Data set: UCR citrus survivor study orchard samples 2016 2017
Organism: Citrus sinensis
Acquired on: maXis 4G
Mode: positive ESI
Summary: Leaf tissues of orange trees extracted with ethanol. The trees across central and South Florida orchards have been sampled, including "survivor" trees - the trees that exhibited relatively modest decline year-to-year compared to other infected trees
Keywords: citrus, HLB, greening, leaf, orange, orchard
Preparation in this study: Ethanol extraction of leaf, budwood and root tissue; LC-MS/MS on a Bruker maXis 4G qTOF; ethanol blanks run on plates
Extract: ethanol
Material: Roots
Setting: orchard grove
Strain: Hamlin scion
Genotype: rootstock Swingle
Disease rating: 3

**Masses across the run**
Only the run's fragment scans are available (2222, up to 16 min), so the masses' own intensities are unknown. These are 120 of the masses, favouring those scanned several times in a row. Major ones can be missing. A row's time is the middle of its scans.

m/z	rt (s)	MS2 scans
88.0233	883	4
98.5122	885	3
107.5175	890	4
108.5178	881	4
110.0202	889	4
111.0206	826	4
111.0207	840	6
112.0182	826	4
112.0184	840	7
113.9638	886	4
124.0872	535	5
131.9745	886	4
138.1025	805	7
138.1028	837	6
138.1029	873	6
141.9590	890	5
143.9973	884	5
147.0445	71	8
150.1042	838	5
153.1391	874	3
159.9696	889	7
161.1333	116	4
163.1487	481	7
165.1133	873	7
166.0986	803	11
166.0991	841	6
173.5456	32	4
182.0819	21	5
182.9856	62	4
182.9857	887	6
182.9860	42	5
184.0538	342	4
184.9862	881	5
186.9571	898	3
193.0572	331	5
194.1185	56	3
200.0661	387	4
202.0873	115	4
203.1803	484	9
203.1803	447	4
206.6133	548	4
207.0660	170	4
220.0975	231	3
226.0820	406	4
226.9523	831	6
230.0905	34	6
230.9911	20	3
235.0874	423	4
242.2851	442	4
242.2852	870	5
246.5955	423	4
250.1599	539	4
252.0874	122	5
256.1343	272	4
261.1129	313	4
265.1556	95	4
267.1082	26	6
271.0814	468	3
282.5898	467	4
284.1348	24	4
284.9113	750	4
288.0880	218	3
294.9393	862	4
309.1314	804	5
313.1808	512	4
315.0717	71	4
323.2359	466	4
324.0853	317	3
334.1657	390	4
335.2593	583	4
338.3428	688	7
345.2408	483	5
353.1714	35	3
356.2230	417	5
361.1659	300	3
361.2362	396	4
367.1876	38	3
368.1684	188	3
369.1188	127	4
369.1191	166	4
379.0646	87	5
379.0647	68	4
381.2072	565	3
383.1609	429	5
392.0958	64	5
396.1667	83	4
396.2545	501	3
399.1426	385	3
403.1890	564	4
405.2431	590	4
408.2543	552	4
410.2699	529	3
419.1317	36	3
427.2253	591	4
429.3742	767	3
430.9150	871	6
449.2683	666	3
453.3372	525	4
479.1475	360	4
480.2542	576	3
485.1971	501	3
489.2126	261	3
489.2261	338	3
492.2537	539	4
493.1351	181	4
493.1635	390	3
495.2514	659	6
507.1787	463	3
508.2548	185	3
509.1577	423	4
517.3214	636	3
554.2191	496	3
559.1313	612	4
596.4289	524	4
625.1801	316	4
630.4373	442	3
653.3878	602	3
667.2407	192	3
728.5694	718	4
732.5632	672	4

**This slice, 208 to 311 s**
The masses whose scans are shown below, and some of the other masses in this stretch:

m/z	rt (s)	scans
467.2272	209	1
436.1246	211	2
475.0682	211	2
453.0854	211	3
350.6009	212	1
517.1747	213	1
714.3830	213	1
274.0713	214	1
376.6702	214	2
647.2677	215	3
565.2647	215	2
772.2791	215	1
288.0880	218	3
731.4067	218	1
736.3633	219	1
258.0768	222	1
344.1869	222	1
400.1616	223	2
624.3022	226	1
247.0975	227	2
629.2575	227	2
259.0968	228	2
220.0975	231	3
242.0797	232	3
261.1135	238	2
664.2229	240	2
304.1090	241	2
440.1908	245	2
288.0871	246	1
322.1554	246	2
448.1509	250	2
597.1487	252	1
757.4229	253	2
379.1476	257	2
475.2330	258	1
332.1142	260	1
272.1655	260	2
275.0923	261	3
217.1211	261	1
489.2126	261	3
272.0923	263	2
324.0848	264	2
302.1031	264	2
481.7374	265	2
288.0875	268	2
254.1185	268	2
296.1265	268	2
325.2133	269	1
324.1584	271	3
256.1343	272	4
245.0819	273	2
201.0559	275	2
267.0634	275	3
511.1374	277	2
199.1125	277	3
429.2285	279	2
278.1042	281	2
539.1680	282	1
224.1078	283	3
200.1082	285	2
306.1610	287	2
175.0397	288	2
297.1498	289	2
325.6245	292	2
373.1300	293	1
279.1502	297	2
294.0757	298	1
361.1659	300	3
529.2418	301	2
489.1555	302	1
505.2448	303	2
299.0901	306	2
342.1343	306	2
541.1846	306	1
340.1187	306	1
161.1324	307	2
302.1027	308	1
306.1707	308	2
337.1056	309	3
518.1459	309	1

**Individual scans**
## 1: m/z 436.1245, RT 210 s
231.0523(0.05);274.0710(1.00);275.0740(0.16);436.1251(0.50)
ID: C20H22NO10+; most likely C20H21NO10 as [M+H]+. No structure assigned.

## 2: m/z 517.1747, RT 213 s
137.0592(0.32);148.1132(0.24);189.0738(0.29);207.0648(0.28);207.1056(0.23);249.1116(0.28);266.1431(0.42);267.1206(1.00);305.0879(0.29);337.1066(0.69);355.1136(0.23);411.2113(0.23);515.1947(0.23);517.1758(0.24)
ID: Tentative composition C26H29O11+. A better scan would help confirm this.

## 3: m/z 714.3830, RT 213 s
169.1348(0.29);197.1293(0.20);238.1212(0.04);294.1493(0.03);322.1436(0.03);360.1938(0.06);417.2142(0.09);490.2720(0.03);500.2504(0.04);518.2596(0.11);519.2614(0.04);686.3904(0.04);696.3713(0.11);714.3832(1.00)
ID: Losses from the precursor: H2O to 696.3713, CO to 686.3904. Assigned ions: 696.3713 C35H50N7O8+, 686.3904 C34H52N7O8+, 500.2504 C25H34N5O6+, 238.1212 C16H16NO+, 197.1293 C10H17N2O2+. C35H52N7O9+; most likely C35H51N7O9 as [M+H]+. No structure assigned.
Ranked candidates for C35H51N7O9 [M+H]+:
  CC(C)C1NC(=O)C2CCCN2C(=O)C(C(C)C)NC(=O)C2CCCN2C(=O)C(C(C)O)NC(=O)CNC(=O)C(Cc2ccc(O)cc2)NC1=O (in silico) 0.21
  not listed 0.79

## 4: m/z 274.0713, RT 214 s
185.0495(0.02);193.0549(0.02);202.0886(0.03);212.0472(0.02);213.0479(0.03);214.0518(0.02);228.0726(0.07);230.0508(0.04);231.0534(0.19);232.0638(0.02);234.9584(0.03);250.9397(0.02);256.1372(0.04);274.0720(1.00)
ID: Tentative composition C14H12NO5+.

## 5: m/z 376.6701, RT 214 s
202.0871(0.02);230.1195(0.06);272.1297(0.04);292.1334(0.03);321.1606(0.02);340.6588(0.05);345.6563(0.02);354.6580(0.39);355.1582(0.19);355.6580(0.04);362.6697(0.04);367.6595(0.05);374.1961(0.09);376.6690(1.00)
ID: Likely inorganic or metal-containing ion. A better scan would help confirm this.

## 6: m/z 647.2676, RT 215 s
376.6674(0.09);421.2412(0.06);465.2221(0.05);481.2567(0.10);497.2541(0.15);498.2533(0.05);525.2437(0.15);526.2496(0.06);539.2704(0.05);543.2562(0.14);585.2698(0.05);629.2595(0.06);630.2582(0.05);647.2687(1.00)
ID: Losses from the precursor: H2O to 629.2595. Tentative composition C31H44NaO13+. A better scan would help confirm this.

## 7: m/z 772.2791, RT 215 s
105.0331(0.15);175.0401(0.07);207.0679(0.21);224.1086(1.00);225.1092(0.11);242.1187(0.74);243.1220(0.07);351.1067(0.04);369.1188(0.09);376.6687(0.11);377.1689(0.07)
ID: Tentative composition C38H46NO16+.

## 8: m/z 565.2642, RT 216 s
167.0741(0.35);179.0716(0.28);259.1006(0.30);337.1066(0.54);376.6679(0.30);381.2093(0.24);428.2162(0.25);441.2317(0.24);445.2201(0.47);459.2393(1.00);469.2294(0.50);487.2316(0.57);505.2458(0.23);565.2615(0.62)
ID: Losses from the precursor: C2H4O2 to 505.2458. Tentative composition C29H41O11+. A better scan would help confirm this.

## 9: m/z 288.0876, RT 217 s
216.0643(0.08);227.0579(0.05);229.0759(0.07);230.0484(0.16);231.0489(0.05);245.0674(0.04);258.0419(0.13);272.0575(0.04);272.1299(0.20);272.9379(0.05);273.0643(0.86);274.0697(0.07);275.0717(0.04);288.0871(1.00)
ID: Tentative composition C15H14NO5+. A better scan would help confirm this.
Ranked candidates for C15H13NO5 [M+H]+:
  Citrusinine II, COc1c(O)cc(O)c2c(=O)c3cccc(O)c3n(C)c12 0.11
  not listed 0.89

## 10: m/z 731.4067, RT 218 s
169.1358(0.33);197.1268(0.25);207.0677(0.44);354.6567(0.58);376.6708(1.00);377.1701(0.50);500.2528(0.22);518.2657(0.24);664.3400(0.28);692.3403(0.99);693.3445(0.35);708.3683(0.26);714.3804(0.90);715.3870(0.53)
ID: Appears at about the same time as scan 3, and together they fit one molecule, C35H51N7O9, as [M+H]+ there and [M+NH4]+ here. That would make the ion C35H55N8O9+.

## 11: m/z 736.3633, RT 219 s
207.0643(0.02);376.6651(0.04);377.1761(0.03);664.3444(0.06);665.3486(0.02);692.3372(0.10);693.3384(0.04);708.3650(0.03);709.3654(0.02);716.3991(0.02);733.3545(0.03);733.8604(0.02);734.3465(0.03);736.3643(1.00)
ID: Losses from the precursor: CO to 708.3650. C35H51N7NaO9+; most likely C35H51N7O9 as [M+Na]+. No structure assigned. A better scan would help confirm this.

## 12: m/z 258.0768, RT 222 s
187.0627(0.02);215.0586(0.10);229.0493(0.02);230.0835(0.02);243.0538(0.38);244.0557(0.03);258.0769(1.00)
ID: C14H12NO4+; most likely C14H11NO4 as [M+H]+. No structure assigned.

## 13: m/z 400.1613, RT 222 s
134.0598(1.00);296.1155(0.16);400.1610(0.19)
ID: Tentative composition C18H26NO9+.
Ranked candidates for C18H25NO9 [M+H]+:
  CNc1ccccc1C(=O)OCC1OC(OC(C)(C)C(=O)O)C(O)C(O)C1O (in silico) 0.11
  not listed 0.89

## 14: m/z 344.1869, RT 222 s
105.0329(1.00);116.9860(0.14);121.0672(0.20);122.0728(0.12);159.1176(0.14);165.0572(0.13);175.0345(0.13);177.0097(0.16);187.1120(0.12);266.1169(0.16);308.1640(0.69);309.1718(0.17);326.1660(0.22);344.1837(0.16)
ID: Losses from the precursor: 2 H2O to 308.1640. Tentative composition C20H26NO4+.

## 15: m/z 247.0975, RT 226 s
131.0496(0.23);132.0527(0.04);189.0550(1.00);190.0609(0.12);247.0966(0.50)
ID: Fragment formulas: 189.0550 C11H9O3+, 131.0496 C9H7O+. Tentatively 7-methoxy-8-(3-oxobutyl)chromen-2-one, COc1ccc2ccc(=O)oc2c1CCC(C)=O or a related isomer (C14H14O4, [M+H]+).
Ranked candidates for C14H14O4 [M+H]+:
  7-methoxy-8-(3-oxobutyl)chromen-2-one, COc1ccc2ccc(=O)oc2c1CCC(C)=O 0.42
  not listed 0.58

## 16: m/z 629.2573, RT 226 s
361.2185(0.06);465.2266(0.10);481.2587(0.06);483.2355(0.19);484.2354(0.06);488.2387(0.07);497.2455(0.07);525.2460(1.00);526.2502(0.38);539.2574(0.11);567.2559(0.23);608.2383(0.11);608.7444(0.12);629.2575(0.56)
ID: C31H42NaO12+; most likely C31H42O12 as [M+Na]+. No structure assigned.

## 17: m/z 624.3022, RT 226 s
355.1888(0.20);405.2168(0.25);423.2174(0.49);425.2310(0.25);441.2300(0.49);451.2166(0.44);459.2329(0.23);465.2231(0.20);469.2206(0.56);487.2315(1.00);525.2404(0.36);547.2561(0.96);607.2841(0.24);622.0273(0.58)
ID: Appears at about the same time as scan 16, and together they fit one molecule, C31H42O12, as [M+Na]+ there and [M+NH4]+ here. That would make the ion C31H46NO12+.

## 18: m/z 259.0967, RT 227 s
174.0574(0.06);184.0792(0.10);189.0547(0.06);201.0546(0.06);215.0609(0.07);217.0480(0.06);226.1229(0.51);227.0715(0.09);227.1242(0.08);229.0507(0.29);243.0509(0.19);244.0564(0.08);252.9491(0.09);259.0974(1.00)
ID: Losses from the precursor: CH4O to 227.0715, C3H6 to 217.0480. Tentative composition C15H15O4+.

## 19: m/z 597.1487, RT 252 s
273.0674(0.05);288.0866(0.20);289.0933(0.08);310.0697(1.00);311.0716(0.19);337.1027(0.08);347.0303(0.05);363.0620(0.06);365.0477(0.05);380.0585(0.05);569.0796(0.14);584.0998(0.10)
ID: The ion is C30H26N2NaO10+.

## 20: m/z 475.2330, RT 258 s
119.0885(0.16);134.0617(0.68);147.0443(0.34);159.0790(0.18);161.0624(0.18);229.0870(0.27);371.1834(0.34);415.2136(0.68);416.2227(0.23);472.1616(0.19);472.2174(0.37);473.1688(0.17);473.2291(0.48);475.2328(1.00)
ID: Losses from the precursor: C2H4O2 to 415.2136.

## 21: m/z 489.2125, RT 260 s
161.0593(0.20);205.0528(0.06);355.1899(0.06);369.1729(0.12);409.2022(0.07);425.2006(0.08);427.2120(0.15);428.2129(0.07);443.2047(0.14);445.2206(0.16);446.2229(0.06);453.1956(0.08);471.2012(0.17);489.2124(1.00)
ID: C26H33O9+; most likely C26H32O9 as [M+H]+. No structure assigned.

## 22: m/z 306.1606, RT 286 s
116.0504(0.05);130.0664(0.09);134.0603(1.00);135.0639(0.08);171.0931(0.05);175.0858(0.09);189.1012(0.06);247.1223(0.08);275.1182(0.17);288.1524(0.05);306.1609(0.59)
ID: C19H20N3O+; most likely C19H19N3O as [M+H]+. No structure assigned.

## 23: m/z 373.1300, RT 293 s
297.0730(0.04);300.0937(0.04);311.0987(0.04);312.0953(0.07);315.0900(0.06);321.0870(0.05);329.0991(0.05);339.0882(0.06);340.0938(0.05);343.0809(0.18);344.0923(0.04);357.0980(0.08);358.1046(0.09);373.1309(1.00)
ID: C20H21O7+; most likely C20H20O7 as [M+H]+. No structure assigned.

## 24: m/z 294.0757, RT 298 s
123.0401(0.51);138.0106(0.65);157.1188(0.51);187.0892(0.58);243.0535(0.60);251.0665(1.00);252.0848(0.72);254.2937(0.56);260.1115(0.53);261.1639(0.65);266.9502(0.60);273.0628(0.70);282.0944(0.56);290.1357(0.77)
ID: The ion is C15H13NNaO4+. This ion alone may not settle the call.

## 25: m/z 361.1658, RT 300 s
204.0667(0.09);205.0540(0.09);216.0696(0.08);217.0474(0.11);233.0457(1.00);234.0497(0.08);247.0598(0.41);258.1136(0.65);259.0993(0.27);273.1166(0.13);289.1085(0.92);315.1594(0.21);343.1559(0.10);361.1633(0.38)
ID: C20H25O6+; most likely C20H24O6 as [M+H]+. No structure assigned.

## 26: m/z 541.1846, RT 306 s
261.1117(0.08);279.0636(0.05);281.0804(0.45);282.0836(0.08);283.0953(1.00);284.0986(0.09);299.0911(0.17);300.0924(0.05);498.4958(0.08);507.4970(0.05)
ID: Tentative composition C30H30NaO8+.

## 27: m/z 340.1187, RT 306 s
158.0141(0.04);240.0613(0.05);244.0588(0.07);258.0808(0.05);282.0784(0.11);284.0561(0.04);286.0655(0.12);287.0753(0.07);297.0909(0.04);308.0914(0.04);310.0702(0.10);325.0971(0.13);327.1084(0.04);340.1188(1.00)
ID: Losses from the precursor: CH4O to 308.0914, C4H8 to 284.0561. Tentative composition C19H18NO5+.

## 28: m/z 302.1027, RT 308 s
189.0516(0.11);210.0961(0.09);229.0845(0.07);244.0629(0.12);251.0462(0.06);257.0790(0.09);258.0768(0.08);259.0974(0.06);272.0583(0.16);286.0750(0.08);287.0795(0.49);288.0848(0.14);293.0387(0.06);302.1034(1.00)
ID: Losses from the precursor: HNCO to 259.0974. The ion is C16H16NO5+. A better scan would help confirm this.

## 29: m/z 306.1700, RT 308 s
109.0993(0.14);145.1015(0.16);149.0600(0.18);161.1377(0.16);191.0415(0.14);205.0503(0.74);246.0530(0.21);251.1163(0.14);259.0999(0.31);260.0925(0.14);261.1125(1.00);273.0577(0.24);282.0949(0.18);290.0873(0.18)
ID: Losses from the precursor: C2H7N to 261.1125. Peaks explained: 261.1125 C15H17O4+, 205.0503 C11H9O4+, 149.0600 C9H9O2+. Tentative composition C17H24NO4+. Some main peaks are unassigned, so the spectrum may be mixed.

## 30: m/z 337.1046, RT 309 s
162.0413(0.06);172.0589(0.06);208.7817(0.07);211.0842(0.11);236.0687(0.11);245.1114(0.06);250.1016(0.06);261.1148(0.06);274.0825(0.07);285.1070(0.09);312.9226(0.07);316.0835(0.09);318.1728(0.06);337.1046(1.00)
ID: Tentative composition C18H18NaO5+. This ion alone may not settle the call.

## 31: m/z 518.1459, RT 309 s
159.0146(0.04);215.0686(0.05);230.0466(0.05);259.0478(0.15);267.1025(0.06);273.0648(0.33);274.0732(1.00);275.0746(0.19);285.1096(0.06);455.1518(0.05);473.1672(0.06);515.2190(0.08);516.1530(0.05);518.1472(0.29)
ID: C28H24NO9+; most likely C28H23NO9 as [M+H]+. No structure assigned.

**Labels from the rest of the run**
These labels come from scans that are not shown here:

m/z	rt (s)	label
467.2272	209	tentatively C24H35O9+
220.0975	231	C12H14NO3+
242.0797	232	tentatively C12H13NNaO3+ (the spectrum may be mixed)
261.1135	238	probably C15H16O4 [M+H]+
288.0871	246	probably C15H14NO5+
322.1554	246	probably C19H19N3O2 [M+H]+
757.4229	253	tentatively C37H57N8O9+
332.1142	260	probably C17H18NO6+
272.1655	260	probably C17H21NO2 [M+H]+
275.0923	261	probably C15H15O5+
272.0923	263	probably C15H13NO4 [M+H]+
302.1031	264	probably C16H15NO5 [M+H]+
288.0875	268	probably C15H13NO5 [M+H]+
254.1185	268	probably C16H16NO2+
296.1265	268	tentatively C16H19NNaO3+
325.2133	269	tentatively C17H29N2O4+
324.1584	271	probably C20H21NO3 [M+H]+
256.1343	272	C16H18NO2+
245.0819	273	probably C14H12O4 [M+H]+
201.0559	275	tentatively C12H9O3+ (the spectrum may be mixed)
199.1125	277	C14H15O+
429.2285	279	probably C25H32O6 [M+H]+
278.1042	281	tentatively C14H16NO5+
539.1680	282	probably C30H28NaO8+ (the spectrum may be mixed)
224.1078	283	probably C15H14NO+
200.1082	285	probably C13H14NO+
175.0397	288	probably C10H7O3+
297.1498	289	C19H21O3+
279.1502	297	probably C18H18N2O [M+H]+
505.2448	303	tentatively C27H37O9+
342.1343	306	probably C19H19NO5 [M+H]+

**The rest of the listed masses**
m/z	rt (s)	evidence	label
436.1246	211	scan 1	probably C20H21NO10 [M+H]+
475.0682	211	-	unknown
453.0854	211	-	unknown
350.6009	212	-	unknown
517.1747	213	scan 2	tentatively C26H29O11+
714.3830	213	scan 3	probably C35H51N7O9 [M+H]+
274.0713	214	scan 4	tentatively C14H12NO5+
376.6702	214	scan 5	probably an inorganic or metal-containing ion
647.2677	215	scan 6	tentatively C31H44NaO13+
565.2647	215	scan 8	tentatively C29H41O11+
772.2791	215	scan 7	tentatively C38H46NO16+
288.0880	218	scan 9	tentatively C15H14NO5+
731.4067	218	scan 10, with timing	probably [M+NH4]+ of the molecule that gives 714.3830 (C35H51N7O9)
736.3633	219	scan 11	probably C35H51N7O9 [M+Na]+
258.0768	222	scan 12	probably C14H11NO4 [M+H]+
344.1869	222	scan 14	tentatively C20H26NO4+
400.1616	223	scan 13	tentatively C18H26NO9+
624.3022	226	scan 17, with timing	probably [M+NH4]+ of the molecule that gives 629.2575 (C31H42O12)
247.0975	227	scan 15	tentatively 7-methoxy-8-(3-oxobutyl)chromen-2-one or an isomer, C14H14O4 [M+H]+
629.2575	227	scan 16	probably C31H42O12 [M+Na]+
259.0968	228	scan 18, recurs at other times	tentatively C15H15O4+ (perhaps background, or a peak's tail)
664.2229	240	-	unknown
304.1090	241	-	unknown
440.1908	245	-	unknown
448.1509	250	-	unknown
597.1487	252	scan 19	C30H26N2NaO10+
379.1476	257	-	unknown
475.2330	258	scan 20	unknown
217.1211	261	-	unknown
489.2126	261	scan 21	probably C26H32O9 [M+H]+
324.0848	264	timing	probably [M+Na]+ of the molecule that gives 302.1031 (C16H15NO5)
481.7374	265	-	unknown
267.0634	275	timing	probably [M+Na]+ of the molecule that gives 245.0819 (C14H12O4)
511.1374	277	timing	probably [2M+Na]+ of the molecule that gives 245.0819 (C14H12O4)
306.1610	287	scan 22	probably C19H19N3O [M+H]+
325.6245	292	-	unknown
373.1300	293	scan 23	probably C20H20O7 [M+H]+
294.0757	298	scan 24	probably C15H13NNaO4+
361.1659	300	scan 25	probably C20H24O6 [M+H]+
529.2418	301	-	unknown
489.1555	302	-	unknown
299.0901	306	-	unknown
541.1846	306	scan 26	tentatively C30H30NaO8+
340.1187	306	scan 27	tentatively C19H18NO5+
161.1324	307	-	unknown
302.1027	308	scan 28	probably C16H16NO5+
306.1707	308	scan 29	tentatively C17H24NO4+ (the spectrum may be mixed)
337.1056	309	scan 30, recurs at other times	tentatively C18H18NaO5+ (perhaps background, or a peak's tail)
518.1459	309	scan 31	probably C28H23NO9 [M+H]+

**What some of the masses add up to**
- At 213 s, 2 masses probably come from one molecule, C35H51N7O9: 714.3830 [M+H]+ and 731.4067 [M+NH4]+.
- At 227 s, 2 masses probably come from one molecule, C31H42O12: 629.2575 [M+Na]+ and 624.3022 [M+NH4]+.
- At 264 s, 2 masses probably come from one molecule, C16H15NO5: 302.1031 [M+H]+ and 324.0848 [M+Na]+.
- At 273 s, 3 masses probably come from one molecule, C14H12O4: 245.0819 [M+H]+, 267.0634 [M+Na]+ and 511.1374 [2M+Na]+.